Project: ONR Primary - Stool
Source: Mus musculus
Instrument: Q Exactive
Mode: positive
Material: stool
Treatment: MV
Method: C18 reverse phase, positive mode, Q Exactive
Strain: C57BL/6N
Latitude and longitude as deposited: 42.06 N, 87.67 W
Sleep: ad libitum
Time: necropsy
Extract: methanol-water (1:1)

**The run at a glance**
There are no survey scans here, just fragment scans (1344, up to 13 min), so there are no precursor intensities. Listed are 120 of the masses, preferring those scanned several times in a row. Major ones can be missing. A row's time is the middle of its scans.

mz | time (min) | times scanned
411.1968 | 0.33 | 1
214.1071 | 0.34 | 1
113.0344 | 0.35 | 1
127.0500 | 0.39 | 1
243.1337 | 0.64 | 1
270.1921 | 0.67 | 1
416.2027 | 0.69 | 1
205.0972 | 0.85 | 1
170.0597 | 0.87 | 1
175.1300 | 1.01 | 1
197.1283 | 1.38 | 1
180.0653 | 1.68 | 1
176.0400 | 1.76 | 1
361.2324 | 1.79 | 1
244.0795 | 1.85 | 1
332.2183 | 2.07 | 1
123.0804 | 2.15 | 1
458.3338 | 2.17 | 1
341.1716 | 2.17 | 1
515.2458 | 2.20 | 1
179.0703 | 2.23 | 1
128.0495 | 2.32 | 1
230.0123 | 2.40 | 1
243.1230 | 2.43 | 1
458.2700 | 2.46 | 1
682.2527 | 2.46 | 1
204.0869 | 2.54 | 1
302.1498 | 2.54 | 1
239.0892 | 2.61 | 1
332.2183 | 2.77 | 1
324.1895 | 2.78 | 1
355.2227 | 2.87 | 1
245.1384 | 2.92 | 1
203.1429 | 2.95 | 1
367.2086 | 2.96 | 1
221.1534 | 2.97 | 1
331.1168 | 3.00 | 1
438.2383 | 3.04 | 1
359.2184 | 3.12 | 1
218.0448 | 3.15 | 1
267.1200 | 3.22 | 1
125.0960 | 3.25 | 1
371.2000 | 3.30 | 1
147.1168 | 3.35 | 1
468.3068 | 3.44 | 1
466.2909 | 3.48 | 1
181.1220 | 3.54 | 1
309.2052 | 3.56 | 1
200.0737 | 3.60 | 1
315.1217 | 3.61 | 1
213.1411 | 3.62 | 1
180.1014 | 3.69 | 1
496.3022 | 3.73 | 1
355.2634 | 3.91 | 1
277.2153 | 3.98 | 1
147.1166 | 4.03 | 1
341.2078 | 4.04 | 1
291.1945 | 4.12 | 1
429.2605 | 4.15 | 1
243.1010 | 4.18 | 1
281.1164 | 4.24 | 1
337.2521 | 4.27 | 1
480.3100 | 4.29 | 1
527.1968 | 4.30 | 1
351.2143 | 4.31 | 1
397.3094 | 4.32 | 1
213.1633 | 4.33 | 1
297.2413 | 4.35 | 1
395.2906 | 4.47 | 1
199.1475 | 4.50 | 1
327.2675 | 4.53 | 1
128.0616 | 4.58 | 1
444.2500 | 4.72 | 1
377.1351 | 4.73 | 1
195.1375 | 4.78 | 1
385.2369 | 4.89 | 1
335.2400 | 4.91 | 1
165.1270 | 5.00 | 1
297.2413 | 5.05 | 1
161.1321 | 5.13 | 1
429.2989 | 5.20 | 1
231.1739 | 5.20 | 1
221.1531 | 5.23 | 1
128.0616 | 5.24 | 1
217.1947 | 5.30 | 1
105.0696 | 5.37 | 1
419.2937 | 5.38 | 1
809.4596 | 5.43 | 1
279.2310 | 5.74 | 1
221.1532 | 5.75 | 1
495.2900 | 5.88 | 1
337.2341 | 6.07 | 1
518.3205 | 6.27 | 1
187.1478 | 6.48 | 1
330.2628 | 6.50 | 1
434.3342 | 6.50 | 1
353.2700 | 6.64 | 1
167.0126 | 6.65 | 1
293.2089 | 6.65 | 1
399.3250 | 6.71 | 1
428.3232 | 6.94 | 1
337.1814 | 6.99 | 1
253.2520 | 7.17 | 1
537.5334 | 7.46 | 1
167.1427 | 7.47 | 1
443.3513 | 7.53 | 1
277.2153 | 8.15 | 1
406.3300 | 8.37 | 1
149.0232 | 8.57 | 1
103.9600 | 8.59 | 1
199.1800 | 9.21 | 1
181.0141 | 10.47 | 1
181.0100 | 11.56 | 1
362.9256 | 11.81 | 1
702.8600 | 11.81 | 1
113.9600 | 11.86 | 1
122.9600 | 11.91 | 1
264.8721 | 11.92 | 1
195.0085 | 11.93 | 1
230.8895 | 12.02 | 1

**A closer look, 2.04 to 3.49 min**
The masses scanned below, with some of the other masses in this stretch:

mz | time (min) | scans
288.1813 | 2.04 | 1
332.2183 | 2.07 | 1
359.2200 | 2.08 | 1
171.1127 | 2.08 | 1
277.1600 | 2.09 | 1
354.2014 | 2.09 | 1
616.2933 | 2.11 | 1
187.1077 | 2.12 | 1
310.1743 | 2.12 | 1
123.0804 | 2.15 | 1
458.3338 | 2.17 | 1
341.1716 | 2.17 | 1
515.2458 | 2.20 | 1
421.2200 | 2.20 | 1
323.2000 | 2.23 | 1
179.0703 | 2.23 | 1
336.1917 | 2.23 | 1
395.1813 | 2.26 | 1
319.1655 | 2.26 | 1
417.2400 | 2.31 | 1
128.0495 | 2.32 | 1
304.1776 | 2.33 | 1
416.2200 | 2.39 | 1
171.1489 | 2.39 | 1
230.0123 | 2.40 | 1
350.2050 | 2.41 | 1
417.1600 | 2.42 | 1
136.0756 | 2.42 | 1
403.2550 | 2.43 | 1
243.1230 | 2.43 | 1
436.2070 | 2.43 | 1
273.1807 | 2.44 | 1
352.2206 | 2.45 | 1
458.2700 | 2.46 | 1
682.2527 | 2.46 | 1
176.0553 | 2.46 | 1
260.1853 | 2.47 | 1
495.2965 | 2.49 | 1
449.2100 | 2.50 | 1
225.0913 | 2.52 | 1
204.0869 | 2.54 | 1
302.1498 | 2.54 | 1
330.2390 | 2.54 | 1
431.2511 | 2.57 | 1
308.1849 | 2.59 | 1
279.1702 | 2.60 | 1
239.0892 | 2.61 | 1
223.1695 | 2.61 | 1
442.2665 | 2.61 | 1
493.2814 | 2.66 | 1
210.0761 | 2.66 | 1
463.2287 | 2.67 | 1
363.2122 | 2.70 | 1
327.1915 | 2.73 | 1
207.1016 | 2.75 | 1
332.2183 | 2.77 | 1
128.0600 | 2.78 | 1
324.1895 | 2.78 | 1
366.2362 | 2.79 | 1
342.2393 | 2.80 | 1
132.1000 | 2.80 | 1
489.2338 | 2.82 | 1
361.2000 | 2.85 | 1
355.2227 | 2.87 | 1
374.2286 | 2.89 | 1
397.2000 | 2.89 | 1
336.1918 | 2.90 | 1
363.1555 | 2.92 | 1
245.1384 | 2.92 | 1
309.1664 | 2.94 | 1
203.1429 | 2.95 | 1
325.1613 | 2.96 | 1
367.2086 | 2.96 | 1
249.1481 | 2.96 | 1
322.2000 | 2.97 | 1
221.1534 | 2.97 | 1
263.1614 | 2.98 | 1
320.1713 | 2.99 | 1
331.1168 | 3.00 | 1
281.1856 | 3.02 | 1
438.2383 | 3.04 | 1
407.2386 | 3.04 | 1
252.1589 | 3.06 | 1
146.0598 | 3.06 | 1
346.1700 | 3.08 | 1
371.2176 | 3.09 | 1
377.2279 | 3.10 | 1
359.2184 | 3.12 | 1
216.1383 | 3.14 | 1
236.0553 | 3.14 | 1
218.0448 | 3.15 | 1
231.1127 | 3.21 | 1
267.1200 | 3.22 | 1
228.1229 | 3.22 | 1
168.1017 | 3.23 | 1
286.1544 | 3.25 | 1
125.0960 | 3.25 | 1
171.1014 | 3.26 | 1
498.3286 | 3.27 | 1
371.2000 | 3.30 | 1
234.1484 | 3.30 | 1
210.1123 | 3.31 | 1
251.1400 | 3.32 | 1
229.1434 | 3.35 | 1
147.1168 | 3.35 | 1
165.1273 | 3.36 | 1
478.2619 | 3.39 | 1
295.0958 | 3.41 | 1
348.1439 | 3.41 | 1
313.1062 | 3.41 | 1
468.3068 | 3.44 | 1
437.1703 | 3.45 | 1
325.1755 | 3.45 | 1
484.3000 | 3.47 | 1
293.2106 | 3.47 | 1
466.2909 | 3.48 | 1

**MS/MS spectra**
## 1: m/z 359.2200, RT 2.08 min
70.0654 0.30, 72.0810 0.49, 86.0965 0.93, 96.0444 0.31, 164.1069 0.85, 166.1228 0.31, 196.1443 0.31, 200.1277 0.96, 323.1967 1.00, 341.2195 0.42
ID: Low-mass fragments fit 166.1228 C10H16NO+, 164.1069 C10H14NO+, 96.0444 C5H6NO+, 86.0965 C5H12N+, 72.0810 C4H10N+, 70.0654 C4H8N+. Possible markers: 86.0965 (leucine or isoleucine immonium), 70.0654 (proline immonium). No confident formula. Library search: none.

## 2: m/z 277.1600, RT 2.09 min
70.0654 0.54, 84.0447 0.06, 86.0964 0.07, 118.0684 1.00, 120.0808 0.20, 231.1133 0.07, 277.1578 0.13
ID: Low-mass fragments fit 86.0964 C5H12N+, 84.0447 C4H6NO+, 70.0654 C4H8N+. Possible markers: 70.0654 (proline immonium). No confident formula. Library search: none.

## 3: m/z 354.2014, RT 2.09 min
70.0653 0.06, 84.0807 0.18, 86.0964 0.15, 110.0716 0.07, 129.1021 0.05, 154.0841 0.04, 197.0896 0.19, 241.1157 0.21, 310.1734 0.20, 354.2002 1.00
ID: Likely formula C15H29N3O5 ([M+Na]+, ion C15H29N3NaO5+). Estimated probability 0.93.
Structure candidates for C15H29N3O5 [M+Na]+, most likely first: Thr-Val-Leu, CC(C)CC(NC(=O)C(NC(=O)C(N)C(C)O)C(C)C)C(=O)O: 0.07; Thr-Val-Ile, CCC(C)C(NC(=O)C(NC(=O)C(N)C(C)O)C(C)C)C(=O)O: 0.04; none of these: 0.89
Assigned peaks: 70.0653 C4H8N+; 84.0807 C5H10N+; 86.0964 C5H12N+; 110.0716 C5H8N3+; 129.1021 C6H13N2O+; 154.0841 C6H13NNaO2+; 197.0896 C7H14N2NaO3+; 241.1157 C9H18N2NaO4+; 310.1734 C13H25N3NaO4+ (C2H4O lost); 354.2002 precursor

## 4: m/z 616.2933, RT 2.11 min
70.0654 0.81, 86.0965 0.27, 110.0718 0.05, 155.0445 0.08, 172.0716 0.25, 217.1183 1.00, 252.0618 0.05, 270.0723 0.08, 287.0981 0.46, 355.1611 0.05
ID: Likely formula C25H41N7O11 ([M+H]+, ion C25H42N7O11+). Estimated probability 0.93. Class: Peptidomimetics.
Assigned peaks: 70.0654 C4H8N+; 86.0965 C5H12N+; 110.0718 C5H8N3+; 155.0445 C6H7N2O3+; 172.0716 C6H10N3O3+

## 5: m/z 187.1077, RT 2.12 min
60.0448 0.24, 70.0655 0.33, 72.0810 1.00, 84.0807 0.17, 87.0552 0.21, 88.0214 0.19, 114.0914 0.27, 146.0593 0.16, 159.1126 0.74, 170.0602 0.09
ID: Composition C8H15N2O3+; not identified further. Estimated probability 0.98.
Structure candidates for C8H14N2O3 [M+H]+, most likely first: 3-(hydroxymethyl)-6-propan-2-ylpiperazine-2,5-dione, CC(C)C1NC(=O)C(CO)NC1=O: 0.13; none of these: 0.87
Assigned peaks: 60.0448 C2H6NO+; 70.0655 C4H8N+; 72.0810 C4H10N+; 84.0807 C5H10N+; 87.0552 C3H7N2O+; 114.0914 C6H12NO+ (C2H3NO2 lost); 159.1126 C7H15N2O2+ (CO lost)

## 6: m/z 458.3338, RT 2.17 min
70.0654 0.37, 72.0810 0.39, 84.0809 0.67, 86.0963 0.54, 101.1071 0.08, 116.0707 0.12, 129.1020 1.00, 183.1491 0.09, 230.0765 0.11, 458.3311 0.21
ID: Likely formula C22H43N5O5 ([M+H]+, ion C22H44N5O5+). Estimated probability 0.95.
Assigned peaks: 70.0654 C4H8N+; 72.0810 C4H10N+; 84.0809 C5H10N+; 86.0963 C5H12N+; 101.1071 C5H13N2+; 116.0707 C5H10NO2+; 129.1020 C6H13N2O+; 183.1491 C10H19N2O+; 230.0765 C8H12N3O5+; 458.3311 precursor

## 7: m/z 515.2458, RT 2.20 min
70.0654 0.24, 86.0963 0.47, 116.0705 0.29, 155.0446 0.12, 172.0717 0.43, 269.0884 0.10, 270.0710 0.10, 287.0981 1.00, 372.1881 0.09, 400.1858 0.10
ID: Likely formula C21H34N6O9 ([M+H]+, ion C21H35N6O9+). Estimated probability 0.95.
Assigned peaks: 70.0654 C4H8N+; 86.0963 C5H12N+; 116.0705 C5H10NO2+; 155.0446 C6H7N2O3+; 172.0717 C6H10N3O3+; 269.0884 C10H13N4O5+; 270.0710 C10H12N3O6+; 287.0981 C10H15N4O6+; 372.1881 C15H26N5O6+

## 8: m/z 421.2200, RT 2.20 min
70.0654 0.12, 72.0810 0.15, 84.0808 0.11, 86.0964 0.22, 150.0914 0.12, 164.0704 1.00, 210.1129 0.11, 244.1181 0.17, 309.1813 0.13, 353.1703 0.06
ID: Low-mass fragments fit 150.0914 C9H12NO+, 86.0964 C5H12N+, 84.0808 C5H10N+, 72.0810 C4H10N+, 70.0654 C4H8N+. Possible markers: 86.0964 (leucine or isoleucine immonium). No confident formula. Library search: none.

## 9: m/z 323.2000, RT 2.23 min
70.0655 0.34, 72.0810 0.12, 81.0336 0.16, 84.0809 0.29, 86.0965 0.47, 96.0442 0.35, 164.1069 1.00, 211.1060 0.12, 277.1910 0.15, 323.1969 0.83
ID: Low-mass fragments fit 86.0965 C5H12N+, 84.0809 C5H10N+, 81.0336 C5H5O+, 72.0810 C4H10N+, 70.0655 C4H8N+. Possible markers: 86.0965 (leucine or isoleucine immonium), 84.0809 (lysine or pipecolate immonium), 70.0655 (proline immonium). No confident formula. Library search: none.

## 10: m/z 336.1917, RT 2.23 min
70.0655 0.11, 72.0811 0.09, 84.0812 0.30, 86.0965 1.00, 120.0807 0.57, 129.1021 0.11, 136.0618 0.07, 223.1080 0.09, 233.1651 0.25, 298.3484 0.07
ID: [M+H]+ of C17H25N3O4; a weak lead is Phe-Leu-Gly, CC(C)CC(NC(=O)C(N)Cc1ccccc1)C(=O)NCC(=O)O or something close to it. Estimated probability 0.52.
Assigned peaks: 70.0655 C4H8N+; 72.0811 C4H10N+; 84.0812 C5H10N+; 86.0965 C5H12N+; 120.0807 C8H10N+; 129.1021 C6H13N2O+; 223.1080 C11H15N2O3+; 233.1651 C14H21N2O+

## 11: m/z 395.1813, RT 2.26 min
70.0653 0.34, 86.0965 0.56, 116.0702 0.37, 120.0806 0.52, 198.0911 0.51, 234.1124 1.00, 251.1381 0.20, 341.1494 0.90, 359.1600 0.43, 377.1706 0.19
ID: Composition C19H27N2O7+; not identified further. Estimated probability 0.97. Class: Carboxylic acids and derivatives.
Assigned peaks: 70.0653 C4H8N+; 86.0965 C5H12N+; 116.0702 C5H10NO2+; 120.0806 C8H10N+; 198.0911 C13H12NO+; 234.1124 C13H16NO3+; 251.1381 C13H19N2O3+; 341.1494 C19H21N2O4+ (3 H2O lost); 359.1600 C19H23N2O5+ (2 H2O lost); 377.1706 C19H25N2O6+ (H2O lost)

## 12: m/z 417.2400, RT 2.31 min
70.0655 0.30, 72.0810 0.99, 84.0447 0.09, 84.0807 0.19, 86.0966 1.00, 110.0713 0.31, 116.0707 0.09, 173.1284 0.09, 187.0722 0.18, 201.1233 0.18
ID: Low-mass fragments fit 173.1284 C8H17N2O2+, 116.0707 C5H10NO2+, 86.0966 C5H12N+, 84.0807 C5H10N+, 84.0447 C4H6NO+, 72.0810 C4H10N+, 70.0655 C4H8N+. Possible markers: 86.0966 (leucine or isoleucine immonium), 84.0807 (lysine or pipecolate immonium), 70.0655 (proline immonium). No confident formula. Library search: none.

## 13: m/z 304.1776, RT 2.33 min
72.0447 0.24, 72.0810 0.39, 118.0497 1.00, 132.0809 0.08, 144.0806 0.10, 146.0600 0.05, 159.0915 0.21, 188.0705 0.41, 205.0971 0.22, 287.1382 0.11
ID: Low-mass fragments fit 159.0915 C10H11N2+, 144.0806 C10H10N+, 132.0809 C9H10N+, 72.0810 C4H10N+, 72.0447 C3H6NO+. Possible markers: 159.0915 (tryptophan immonium). No confident formula. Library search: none.

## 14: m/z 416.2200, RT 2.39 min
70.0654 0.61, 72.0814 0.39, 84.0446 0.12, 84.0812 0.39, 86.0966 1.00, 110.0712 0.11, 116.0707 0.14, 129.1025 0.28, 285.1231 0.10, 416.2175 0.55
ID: Low-mass fragments fit 129.1025 C6H13N2O+, 116.0707 C5H10NO2+, 86.0966 C5H12N+, 84.0812 C5H10N+, 84.0446 C4H6NO+, 72.0814 C4H10N+, 70.0654 C4H8N+. Possible markers: 86.0966 (leucine or isoleucine immonium), 84.0812 (lysine or pipecolate immonium), 70.0654 (proline immonium). Ranked ion formulas (unconfirmed): C19H34N3O5S+ 0.25. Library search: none.

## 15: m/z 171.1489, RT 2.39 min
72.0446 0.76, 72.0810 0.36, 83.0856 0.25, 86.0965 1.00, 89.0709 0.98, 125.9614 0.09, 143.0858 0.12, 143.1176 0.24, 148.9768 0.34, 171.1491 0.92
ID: Likely formula C9H18N2O ([M+H]+, ion C9H19N2O+). Estimated probability 0.98.
Assigned peaks: 72.0446 C3H6NO+ (C6H13N lost); 72.0810 C4H10N+ (C5H9NO lost); 83.0856 C6H11+ (C3H8N2O lost); 86.0965 C5H12N+ (C4H7NO lost); 89.0709 C3H9N2O+ (C6H10 lost); 143.1176 C7H15N2O+ (C2H4 lost); 171.1491 precursor

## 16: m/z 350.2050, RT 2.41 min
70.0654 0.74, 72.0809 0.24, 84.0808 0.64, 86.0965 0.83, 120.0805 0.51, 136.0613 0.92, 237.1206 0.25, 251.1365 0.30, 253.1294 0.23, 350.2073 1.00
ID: Likely formula C18H27N3O4 ([M+H]+, ion C18H28N3O4+). This scan alone may not settle the call. Estimated probability 0.80.
Structure candidates for C18H27N3O4 [M+H]+, most likely first: Phe-Ile-Ala, CCC(C)C(NC(=O)C(N)Cc1ccccc1)C(=O)NC(C)C(=O)O: 0.05; Leu-Phe-Ala, CC(C)CC(N)C(=O)NC(Cc1ccccc1)C(=O)NC(C)C(=O)O: 0.04; Ile-Phe-Ala, CCC(C)C(N)C(=O)NC(Cc1ccccc1)C(=O)NC(C)C(=O)O: 0.03; none of these: 0.88
Assigned peaks: 70.0654 C4H8N+; 72.0809 C4H10N+; 84.0808 C5H10N+; 86.0965 C5H12N+; 120.0805 C8H10N+; 253.1294 C13H19NO4+•; 350.2073 precursor

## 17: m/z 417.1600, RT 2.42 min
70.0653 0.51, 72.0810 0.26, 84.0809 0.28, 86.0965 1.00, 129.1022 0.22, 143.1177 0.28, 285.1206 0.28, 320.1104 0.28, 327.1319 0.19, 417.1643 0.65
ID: Tentative composition C19H26N2NaO7+. This ion alone may not settle the call. Estimated probability 0.71.
Assigned peaks: 70.0653 C4H8N+; 72.0810 C4H10N+; 84.0809 C5H10N+; 86.0965 C5H12N+; 129.1022 C6H13N2O+; 143.1177 C7H15N2O+; 285.1206 C14H18N2NaO3+; 320.1104 C14H19NNaO6+ (C5H7NO lost); 417.1643 precursor

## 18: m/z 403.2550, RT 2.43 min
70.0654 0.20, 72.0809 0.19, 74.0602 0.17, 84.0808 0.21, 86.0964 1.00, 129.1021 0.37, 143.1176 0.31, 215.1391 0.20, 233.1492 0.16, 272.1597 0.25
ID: Likely formula C18H34N4O6 ([M+H]+, ion C18H35N4O6+). Estimated probability 0.96. Class: Polypeptides.
Assigned peaks: 70.0654 C4H8N+; 72.0809 C4H10N+; 74.0602 C3H8NO+; 84.0808 C5H10N+; 86.0964 C5H12N+; 129.1021 C6H13N2O+; 143.1176 C7H15N2O+; 215.1391 C10H19N2O3+; 233.1492 C10H21N2O4+; 272.1597 C12H22N3O4+

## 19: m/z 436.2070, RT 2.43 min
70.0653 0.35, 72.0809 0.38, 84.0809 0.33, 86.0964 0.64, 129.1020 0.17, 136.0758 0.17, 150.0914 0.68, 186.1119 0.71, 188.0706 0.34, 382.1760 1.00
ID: Tentative composition C21H30N3O7+. This ion alone may not settle the call. Estimated probability 0.74.
Assigned peaks: 70.0653 C4H8N+; 72.0809 C4H10N+; 84.0809 C5H10N+; 86.0964 C5H12N+; 129.1020 C6H13N2O+; 136.0758 C8H10NO+; 150.0914 C9H12NO+; 186.1119 C9H16NO3+; 188.0706 C11H10NO2+; 382.1760 C21H24N3O4+ (3 H2O lost)

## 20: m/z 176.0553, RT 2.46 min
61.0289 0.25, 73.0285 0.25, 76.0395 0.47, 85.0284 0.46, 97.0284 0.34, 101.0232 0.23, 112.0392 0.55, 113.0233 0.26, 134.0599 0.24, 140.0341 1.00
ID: Composition C6H10NO5+; not identified further. Estimated probability 1.00.
Assigned peaks: 61.0289 C2H5O2+; 73.0285 C3H5O2+; 76.0395 C2H6NO2+; 85.0284 C4H5O2+ (C2H5NO3 lost); 97.0284 C5H5O2+ (CH5NO3 lost); 101.0232 C4H5O3+ (C2H5NO2 lost); 112.0392 C5H6NO2+ (CH2O2 + H2O lost); 113.0233 C5H5O3+ (CH5NO2 lost); 140.0341 C6H6NO3+ (2 H2O lost)

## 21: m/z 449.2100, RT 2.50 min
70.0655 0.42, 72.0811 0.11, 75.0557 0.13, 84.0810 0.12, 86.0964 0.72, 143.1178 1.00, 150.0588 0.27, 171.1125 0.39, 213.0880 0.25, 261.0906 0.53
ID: Low-mass fragments fit 143.1178 C7H15N2O+, 86.0964 C5H12N+, 84.0810 C5H10N+, 75.0557 C2H7N2O+, 72.0811 C4H10N+, 70.0655 C4H8N+. Possible markers: 86.0964 (leucine or isoleucine immonium), 70.0655 (proline immonium). Ranked ion formulas (unconfirmed): C23H33N2O5S+ 0.24. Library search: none.

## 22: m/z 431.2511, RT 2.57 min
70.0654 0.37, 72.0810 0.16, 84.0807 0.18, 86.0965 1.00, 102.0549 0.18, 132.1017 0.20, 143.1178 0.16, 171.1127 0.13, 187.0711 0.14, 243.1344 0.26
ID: Likely formula C19H34N4O7 ([M+H]+, ion C19H35N4O7+). Estimated probability 0.98. Class: Polypeptides.
Assigned peaks: 70.0654 C4H8N+; 72.0810 C4H10N+; 84.0807 C5H10N+; 86.0965 C5H12N+; 102.0549 C4H8NO2+; 132.1017 C6H14NO2+; 143.1178 C7H15N2O+; 171.1127 C8H15N2O2+; 187.0711 C7H11N2O4+; 243.1344 C11H19N2O4+

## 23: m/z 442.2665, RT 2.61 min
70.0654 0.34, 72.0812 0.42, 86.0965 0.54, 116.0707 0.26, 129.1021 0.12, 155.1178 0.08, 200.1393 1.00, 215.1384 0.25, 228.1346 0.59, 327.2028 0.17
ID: Likely formula C20H35N5O6 ([M+H]+, ion C20H36N5O6+). Estimated probability 0.91. Class: Carboxylic acids and derivatives.
Structure candidates for C20H35N5O6 [M+H]+, most likely first: CCC(C)C(NC(=O)C(N)CC(N)=O)C(=O)NC(C(=O)N1CCCC1C(=O)O)C(C)C (in silico): 0.10; CC(C)CC(NC(=O)C(N)CC(N)=O)C(=O)NC(C(=O)N1CCCC1C(=O)O)C(C)C (in silico): 0.03; none of these: 0.87
Assigned peaks: 70.0654 C4H8N+; 72.0812 C4H10N+; 86.0965 C5H12N+; 116.0707 C5H10NO2+; 129.1021 C6H13N2O+; 155.1178 C8H15N2O+; 200.1393 C9H18N3O2+; 215.1384 C10H19N2O3+; 228.1346 C10H18N3O3+; 327.2028 C15H27N4O4+

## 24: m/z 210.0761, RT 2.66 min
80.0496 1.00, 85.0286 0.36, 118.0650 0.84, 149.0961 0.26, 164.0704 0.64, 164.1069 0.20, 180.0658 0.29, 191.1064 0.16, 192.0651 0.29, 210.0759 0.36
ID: Composition C10H12NO4+; not identified further. Estimated probability 1.00.
Assigned peaks: 80.0496 C5H6N+; 85.0286 C4H5O2+; 118.0650 C8H8N+ (C2H4O4 lost); 164.0704 C9H10NO2+ (CH2O2 lost); 180.0658 C9H10NO3+ (CH2O lost); 192.0651 C10H10NO3+ (H2O lost); 210.0759 precursor

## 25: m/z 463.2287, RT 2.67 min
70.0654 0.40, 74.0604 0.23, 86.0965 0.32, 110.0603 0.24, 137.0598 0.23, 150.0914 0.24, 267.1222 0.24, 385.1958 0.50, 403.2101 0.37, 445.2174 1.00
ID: Tentative composition C20H35N2O10+. Estimated probability 0.69.
Assigned peaks: 70.0654 C4H8N+; 74.0604 C3H8NO+; 86.0965 C5H12N+; 110.0603 C6H8NO+; 137.0598 C8H9O2+; 150.0914 C9H12NO+; 267.1222 C14H19O5+; 385.1958 C18H29N2O7+ (C2H6O3 lost); 445.2174 C20H33N2O9+ (H2O lost)

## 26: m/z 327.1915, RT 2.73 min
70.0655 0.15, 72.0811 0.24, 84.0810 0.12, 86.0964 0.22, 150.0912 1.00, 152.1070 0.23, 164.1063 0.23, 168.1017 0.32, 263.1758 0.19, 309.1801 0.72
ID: Best formula C16H26N2O5 as [M+H]+; not identified further.
Assigned peaks: 70.0655 C4H8N+; 72.0811 C4H10N+; 84.0810 C5H10N+; 86.0964 C5H12N+; 150.0912 C9H12NO+; 152.1070 C9H14NO+; 164.1063 C10H14NO+; 168.1017 C9H14NO2+; 263.1758 C15H23N2O2+ (CH2O2 + H2O lost); 309.1801 C16H25N2O4+ (H2O lost)

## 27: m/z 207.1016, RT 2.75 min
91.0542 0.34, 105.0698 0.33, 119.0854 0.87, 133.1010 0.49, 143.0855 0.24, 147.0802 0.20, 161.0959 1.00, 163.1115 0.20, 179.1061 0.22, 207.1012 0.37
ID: Level 3: related to the [M+H]+ ion of Terrecyclic Acid, C=C1C(=O)CC2C3CCC(C(=O)O)C12CC3(C)C, with -C3H6 (-42.0470 Da). (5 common, 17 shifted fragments) So [M+H]+ of C12H14O3. The link is tentative.
Assigned peaks: 91.0542 C7H7+; 105.0698 C8H9+; 119.0854 C9H11+ (C3H4O3 lost); 133.1010 C10H13+ (C2H2O3 lost); 143.0855 C11H11+ (CH2O2 + H2O lost); 147.0802 C10H11O+ (C2H4O2 lost); 161.0959 C11H13O+ (CH2O2 lost); 179.1061 C11H15O2+ (CO lost); 207.1012 precursor

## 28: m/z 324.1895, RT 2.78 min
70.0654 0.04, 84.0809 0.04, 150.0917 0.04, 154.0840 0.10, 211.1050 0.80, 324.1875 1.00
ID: Likely formula C14H27N3O4 ([M+Na]+, ion C14H27N3NaO4+). Estimated probability 0.95.
Assigned peaks: 70.0654 C4H8N+; 84.0809 C5H10N+; 150.0917 C9H12NO+; 154.0840 C6H13NNaO2+; 211.1050 C8H16N2NaO3+; 324.1875 precursor

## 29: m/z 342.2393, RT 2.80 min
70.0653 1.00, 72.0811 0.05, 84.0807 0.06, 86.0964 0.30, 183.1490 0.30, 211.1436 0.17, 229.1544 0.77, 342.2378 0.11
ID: Putatively diprotin A (C17H31N3O4, [M+H]+): CCC(C)C(N)C(=O)N1CCCC1C(=O)NC(C(=O)O)C(C)CC Stereochemistry is not determined. Compound class: Organic acids and derivatives > Carboxylic acids and derivatives.
Assigned peaks: 70.0653 C4H8N+; 72.0811 C4H10N+; 84.0807 C5H10N+; 86.0964 C5H12N+; 183.1490 C10H19N2O+; 211.1436 C11H19N2O2+; 229.1544 C11H21N2O3+; 342.2378 precursor

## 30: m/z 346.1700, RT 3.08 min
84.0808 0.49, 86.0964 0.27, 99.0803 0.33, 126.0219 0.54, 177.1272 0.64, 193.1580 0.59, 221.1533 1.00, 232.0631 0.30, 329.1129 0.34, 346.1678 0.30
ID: Composition C16H28NO5S+; not identified further. Estimated probability 0.99.
Assigned peaks: 84.0808 C5H10N+; 86.0964 C5H12N+; 99.0803 C6H11O+; 126.0219 C2H8NO3S+; 177.1272 C12H17O+; 193.1580 C13H21O+; 221.1533 C14H21O2+; 232.0631 C9H14NO4S+; 346.1678 precursor

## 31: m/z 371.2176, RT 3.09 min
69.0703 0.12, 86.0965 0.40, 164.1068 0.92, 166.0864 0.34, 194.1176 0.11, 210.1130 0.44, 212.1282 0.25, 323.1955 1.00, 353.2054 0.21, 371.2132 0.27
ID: Tentative composition C18H31N2O6+. Estimated probability 0.59.
Assigned peaks: 69.0703 C5H9+; 86.0965 C5H12N+; 164.1068 C10H14NO+; 166.0864 C9H12NO2+; 194.1176 C11H16NO2+; 210.1130 C11H16NO3+; 212.1282 C11H18NO3+; 323.1955 C17H27N2O4+ (CH4O2 lost); 353.2054 C18H29N2O5+ (H2O lost); 371.2132 precursor

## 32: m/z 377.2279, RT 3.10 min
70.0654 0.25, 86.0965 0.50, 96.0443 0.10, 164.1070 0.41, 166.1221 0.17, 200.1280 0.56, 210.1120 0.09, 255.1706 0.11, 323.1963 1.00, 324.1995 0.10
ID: Likely formula C17H32N2O7 ([M+H]+, ion C17H33N2O7+). Estimated probability 0.89.
Assigned peaks: 70.0654 C4H8N+; 86.0965 C5H12N+; 96.0443 C5H6NO+; 164.1070 C10H14NO+; 166.1221 C10H16NO+; 200.1280 C10H18NO3+; 255.1706 C13H23N2O3+; 323.1963 C17H27N2O4+ (3 H2O lost)

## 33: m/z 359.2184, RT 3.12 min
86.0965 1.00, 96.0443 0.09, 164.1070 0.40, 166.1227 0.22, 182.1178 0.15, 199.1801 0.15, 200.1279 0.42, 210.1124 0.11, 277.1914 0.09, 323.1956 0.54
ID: Comes out with scan 32, and together they fit one molecule, C17H32N2O7, as [M+H]+ there and [M+H-H2O]+ here. Without that clue: Low-mass fragments fit 166.1227 C10H16NO+, 164.1070 C10H14NO+, 96.0443 C5H6NO+, 86.0965 C5H12N+. Possible markers: 86.0965 (leucine or isoleucine immonium). Ranked ion formulas (unconfirmed): C17H31N2O6+ 0.10. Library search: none.

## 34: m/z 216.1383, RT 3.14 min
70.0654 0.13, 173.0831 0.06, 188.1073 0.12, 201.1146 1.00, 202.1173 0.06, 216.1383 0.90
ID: Likely formula C14H17NO ([M+H]+, ion C14H18NO+). Estimated probability 0.88.
Structure candidates for C14H17NO [M+H]+, most likely first: 6-methoxy-4a-methyl-1,2,3,4-tetrahydrocarbazole, COc1ccc2c(c1)C1(C)CCCCC1=N2: 0.06; 7-methoxy-9-methyl-1,2,3,4-tetrahydrocarbazole, COc1ccc2c3c(n(C)c2c1)CCCC3: 0.05; 8-methoxy-5-methyl-2,3,4,9-tetrahydro-1H-carbazole, COc1ccc(C)c2c3c([nH]c12)CCCC3: 0.05; COc1cc2c3c(c1)c(C)c(C)n3CCC2: 0.04; 8-methoxy-9-methyl-1,2,3,4-tetrahydrocarbazole, COc1cccc2c3c(n(C)c12)CCCC3: 0.04; none of these: 0.76
Assigned peaks: 70.0654 C4H8N+; 188.1073 C12H14NO+ (C2H4 lost); 201.1146 C13H15NO+•; 216.1383 precursor

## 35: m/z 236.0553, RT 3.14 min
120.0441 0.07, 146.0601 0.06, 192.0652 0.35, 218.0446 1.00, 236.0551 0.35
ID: Likely formula C11H9NO5 ([M+H]+, ion C11H10NO5+). Estimated probability 0.86.
Assigned peaks: 120.0441 C7H6NO+; 146.0601 C9H8NO+ (C2H2O4 lost); 192.0652 C10H10NO3+ (CO2 lost); 218.0446 C11H8NO4+ (H2O lost); 236.0551 precursor

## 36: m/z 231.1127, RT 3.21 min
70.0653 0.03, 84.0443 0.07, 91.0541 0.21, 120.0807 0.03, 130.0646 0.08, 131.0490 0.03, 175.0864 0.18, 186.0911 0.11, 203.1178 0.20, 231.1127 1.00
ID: Composition C13H15N2O2+; not identified further. Estimated probability 0.99.
Structure candidates, most likely first: 3-benzyl-6-(2-hydroxyethyl)piperazine-2,5-dione, O=C1NC(Cc2ccccc2)C(=O)NC1CCO as [M+H-H2O]+: 0.12; O=C1NC2CCC(=O)N2C1Cc1ccccc1 as [M+H]+: 0.06; none of these: 0.82
Assigned peaks: 70.0653 C4H8N+; 84.0443 C4H6NO+; 91.0541 C7H7+; 120.0807 C8H10N+; 130.0646 C9H8N+; 131.0490 C9H7O+; 175.0864 C10H11N2O+ (C3H4O lost); 186.0911 C12H12NO+ (CH3NO lost); 203.1178 C12H15N2O+ (CO lost); 231.1127 precursor

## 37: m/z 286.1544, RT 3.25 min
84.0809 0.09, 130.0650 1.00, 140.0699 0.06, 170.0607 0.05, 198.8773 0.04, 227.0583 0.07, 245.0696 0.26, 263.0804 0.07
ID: Tentative composition C16H20N3O2+. Estimated probability 0.86.
Assigned peaks: 84.0809 C5H10N+; 130.0650 C9H8N+; 140.0699 C7H10NO2+; 170.0607 C11H8NO+

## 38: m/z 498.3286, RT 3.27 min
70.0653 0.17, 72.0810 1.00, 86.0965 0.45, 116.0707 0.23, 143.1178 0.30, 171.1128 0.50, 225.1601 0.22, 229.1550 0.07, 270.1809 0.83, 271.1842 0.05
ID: Likely formula C24H43N5O6 ([M+H]+, ion C24H44N5O6+). Estimated probability 0.99. Class: Polypeptides.
Assigned peaks: 70.0653 C4H8N+; 72.0810 C4H10N+; 86.0965 C5H12N+; 116.0707 C5H10NO2+; 143.1178 C7H15N2O+; 171.1128 C8H15N2O2+; 225.1601 C12H21N2O2+; 229.1550 C11H21N2O3+; 270.1809 C13H24N3O3+

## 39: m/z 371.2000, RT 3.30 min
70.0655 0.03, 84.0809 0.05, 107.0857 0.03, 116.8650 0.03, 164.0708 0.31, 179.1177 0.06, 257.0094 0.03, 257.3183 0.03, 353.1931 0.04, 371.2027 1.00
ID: Low-mass fragments fit 107.0857 C8H11+, 84.0809 C5H10N+, 70.0655 C4H8N+. Possible markers: 84.0809 (lysine or pipecolate immonium). Ranked ion formulas (unconfirmed): C14H31N2O9+ 0.31. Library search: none.

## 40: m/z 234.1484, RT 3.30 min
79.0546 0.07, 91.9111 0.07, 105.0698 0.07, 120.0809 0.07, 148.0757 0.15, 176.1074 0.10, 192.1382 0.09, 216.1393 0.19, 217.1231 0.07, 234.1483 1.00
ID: Composition C14H20NO2+; not identified further. Estimated probability 0.98.
Assigned peaks: 79.0546 C6H7+; 105.0698 C8H9+; 120.0809 C8H10N+; 148.0757 C9H10NO+ (C5H10O lost); 176.1074 C11H14NO+ (C3H6O lost); 192.1382 C12H18NO+ (C2H2O lost); 217.1231 C14H17O2+ (NH3 lost); 234.1483 precursor

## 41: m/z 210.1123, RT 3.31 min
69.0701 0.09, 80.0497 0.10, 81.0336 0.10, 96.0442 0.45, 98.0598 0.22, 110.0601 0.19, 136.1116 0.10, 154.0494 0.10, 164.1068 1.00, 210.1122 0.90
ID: Composition C11H16NO3+; not identified further. Estimated probability 0.98.
Structure candidates for C11H15NO3 [M+H]+, most likely first: 2-(2-formylpyrrol-1-yl)-3-methylpentanoic acid, CCC(C)C(C(=O)O)n1cccc1C=O: 0.24; 2-(2-formylpyrrol-1-yl)-4-methylpentanoic acid, CC(C)CC(C(=O)O)n1cccc1C=O: 0.09; none of these: 0.67
Assigned peaks: 69.0701 C5H9+; 80.0497 C5H6N+; 81.0336 C5H5O+; 96.0442 C5H6NO+; 98.0598 C5H8NO+; 110.0601 C6H8NO+; 136.1116 C9H14N+ (C2H2O3 lost); 154.0494 C7H8NO3+ (C4H8 lost); 164.1068 C10H14NO+ (CH2O2 lost); 210.1122 precursor

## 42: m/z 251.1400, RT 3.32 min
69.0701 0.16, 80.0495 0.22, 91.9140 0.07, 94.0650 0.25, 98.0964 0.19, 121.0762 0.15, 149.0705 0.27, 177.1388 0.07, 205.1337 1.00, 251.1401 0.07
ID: Likely formula C13H18N2O3 ([M+H]+, ion C13H19N2O3+). Estimated probability 0.71.
Assigned peaks: 69.0701 C5H9+; 80.0495 C5H6N+; 94.0650 C6H8N+; 98.0964 C6H12N+; 121.0762 C7H9N2+; 149.0705 C8H9N2O+; 177.1388 C11H17N2+ (C2H2O3 lost); 205.1337 C12H17N2O+ (CH2O2 lost); 251.1401 precursor

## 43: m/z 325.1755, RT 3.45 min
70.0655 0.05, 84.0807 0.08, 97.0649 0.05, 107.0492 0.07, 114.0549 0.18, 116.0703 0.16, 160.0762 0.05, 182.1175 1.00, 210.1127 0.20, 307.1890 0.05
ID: Tentative composition C16H25N2O5+. This spectrum alone may not be enough to confirm it. Estimated probability 0.68.
Assigned peaks: 70.0655 C4H8N+; 84.0807 C5H10N+; 97.0649 C6H9O+; 107.0492 C7H7O+; 114.0549 C5H8NO2+; 116.0703 C5H10NO2+; 160.0762 C10H10NO+; 182.1175 C10H16NO2+; 210.1127 C11H16NO3+

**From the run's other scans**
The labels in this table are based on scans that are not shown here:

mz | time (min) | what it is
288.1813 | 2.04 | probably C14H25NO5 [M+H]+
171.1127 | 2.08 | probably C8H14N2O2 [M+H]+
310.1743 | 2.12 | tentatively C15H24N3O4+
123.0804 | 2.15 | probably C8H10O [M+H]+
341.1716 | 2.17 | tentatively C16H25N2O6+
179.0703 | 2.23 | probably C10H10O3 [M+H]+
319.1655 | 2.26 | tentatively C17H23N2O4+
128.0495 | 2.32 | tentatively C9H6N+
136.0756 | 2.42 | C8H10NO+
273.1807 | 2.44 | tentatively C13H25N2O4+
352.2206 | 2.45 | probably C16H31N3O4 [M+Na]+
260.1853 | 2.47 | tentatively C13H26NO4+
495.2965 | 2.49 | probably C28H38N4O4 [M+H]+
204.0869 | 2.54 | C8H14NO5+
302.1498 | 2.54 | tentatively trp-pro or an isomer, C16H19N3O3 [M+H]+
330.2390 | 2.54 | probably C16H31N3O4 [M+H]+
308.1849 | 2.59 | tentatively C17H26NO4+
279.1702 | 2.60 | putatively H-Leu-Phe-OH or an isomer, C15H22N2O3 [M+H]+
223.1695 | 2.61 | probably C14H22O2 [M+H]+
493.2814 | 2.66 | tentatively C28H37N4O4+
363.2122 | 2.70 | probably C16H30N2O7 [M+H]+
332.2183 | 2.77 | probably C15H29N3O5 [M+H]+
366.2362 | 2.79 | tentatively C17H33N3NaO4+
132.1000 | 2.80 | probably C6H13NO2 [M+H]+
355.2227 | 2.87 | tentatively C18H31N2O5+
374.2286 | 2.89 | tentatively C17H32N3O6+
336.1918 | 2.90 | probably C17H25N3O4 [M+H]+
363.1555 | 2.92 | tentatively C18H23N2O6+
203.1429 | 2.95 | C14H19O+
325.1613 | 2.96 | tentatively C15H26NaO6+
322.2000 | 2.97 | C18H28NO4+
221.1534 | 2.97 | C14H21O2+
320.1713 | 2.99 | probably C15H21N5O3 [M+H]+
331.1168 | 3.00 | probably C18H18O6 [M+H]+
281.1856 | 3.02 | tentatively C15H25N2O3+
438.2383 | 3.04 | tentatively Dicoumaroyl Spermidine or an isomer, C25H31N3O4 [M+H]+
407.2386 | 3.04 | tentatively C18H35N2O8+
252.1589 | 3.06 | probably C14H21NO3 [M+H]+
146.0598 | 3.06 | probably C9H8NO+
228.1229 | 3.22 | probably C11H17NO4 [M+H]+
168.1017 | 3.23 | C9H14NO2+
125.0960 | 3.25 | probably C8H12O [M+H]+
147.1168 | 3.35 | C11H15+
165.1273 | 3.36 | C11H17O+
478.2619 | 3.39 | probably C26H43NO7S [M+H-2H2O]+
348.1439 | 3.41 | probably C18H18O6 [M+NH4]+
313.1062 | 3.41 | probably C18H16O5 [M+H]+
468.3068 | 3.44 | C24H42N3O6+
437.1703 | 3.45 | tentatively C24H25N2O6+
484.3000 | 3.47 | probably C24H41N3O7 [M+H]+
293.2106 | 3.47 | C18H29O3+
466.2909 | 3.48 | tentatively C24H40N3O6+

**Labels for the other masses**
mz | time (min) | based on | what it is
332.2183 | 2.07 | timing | probably [M+H]+ of the molecule that gives 354.2014 (C15H29N3O5)
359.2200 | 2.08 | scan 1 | no label
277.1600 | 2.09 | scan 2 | no label
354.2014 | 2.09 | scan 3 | probably C15H29N3O5 [M+Na]+
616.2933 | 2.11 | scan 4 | probably C25H41N7O11 [M+H]+
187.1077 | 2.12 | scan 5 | C8H15N2O3+
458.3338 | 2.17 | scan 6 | probably C22H43N5O5 [M+H]+
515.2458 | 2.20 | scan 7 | probably C21H34N6O9 [M+H]+
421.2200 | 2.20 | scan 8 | no label
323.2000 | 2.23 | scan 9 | no label
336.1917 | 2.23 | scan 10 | tentatively Phe-Leu-Gly or an isomer, C17H25N3O4 [M+H]+
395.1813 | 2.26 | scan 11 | C19H27N2O7+
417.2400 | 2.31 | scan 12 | no label
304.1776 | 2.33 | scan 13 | no label
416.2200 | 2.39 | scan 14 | no label
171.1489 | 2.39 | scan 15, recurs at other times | probably C9H18N2O [M+H]+ (perhaps background, or a peak's tail)
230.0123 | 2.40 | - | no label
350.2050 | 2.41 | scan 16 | probably C18H27N3O4 [M+H]+
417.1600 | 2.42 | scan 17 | tentatively C19H26N2NaO7+
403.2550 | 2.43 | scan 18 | probably C18H34N4O6 [M+H]+
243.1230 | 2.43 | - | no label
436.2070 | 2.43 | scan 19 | tentatively C21H30N3O7+
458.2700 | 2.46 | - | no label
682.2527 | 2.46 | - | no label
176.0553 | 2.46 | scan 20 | C6H10NO5+
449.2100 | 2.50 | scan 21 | no label
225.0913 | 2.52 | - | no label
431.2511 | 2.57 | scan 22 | probably C19H34N4O7 [M+H]+
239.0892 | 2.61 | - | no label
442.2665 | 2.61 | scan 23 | probably C20H35N5O6 [M+H]+
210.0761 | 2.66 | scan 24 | C10H12NO4+
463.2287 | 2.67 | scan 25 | tentatively C20H35N2O10+
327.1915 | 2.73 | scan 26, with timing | probably [M+H-2H2O]+ of the molecule that gives 363.2122 (C16H30N2O7)
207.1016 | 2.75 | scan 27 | probably C12H14O3 [M+H]+
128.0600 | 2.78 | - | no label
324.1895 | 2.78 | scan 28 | probably C14H27N3O4 [M+Na]+
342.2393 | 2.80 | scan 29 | putatively diprotin A or an isomer, C17H31N3O4 [M+H]+
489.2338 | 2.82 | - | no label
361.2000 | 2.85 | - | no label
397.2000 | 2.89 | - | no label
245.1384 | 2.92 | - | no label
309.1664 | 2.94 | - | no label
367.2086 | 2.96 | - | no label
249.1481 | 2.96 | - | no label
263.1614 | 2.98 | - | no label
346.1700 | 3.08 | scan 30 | C16H28NO5S+
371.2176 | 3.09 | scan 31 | tentatively C18H31N2O6+
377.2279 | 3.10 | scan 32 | probably C17H32N2O7 [M+H]+
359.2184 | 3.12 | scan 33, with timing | probably [M+H-H2O]+ of the molecule that gives 377.2279 (C17H32N2O7)
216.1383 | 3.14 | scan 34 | probably C14H17NO [M+H]+
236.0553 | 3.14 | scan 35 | probably C11H9NO5 [M+H]+
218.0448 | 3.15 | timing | probably [M+H-H2O]+ of the molecule that gives 236.0553 (C11H9NO5)
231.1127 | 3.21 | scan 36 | C13H15N2O2+
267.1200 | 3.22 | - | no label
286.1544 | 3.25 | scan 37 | tentatively C16H20N3O2+
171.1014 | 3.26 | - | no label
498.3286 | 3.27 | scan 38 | probably C24H43N5O6 [M+H]+
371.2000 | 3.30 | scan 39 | no label
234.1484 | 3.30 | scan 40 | C14H20NO2+
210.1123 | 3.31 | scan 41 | C11H16NO3+
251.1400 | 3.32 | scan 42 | probably C13H18N2O3 [M+H]+
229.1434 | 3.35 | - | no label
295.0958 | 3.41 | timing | probably [M+H-H2O]+ of the molecule that gives 313.1062 (C18H16O5)
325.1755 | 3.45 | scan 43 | tentatively C16H25N2O5+

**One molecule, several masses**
- At 2.09 min, 2 masses probably come from one molecule, C15H29N3O5: 354.2014 [M+Na]+ and 332.2183 [M+H]+.
- At 2.70 min, 2 masses probably come from one molecule, C16H30N2O7: 363.2122 [M+H]+ and 327.1915 [M+H-2H2O]+.
- At 3.10 min, 2 masses probably come from one molecule, C17H32N2O7: 377.2279 [M+H]+ and 359.2184 [M+H-H2O]+.
- At 3.14 min, 2 masses probably come from one molecule, C11H9NO5: 236.0553 [M+H]+ and 218.0448 [M+H-H2O]+.
- At 3.41 min, 2 masses probably come from one molecule, C18H16O5: 313.1062 [M+H]+ and 295.0958 [M+H-H2O]+.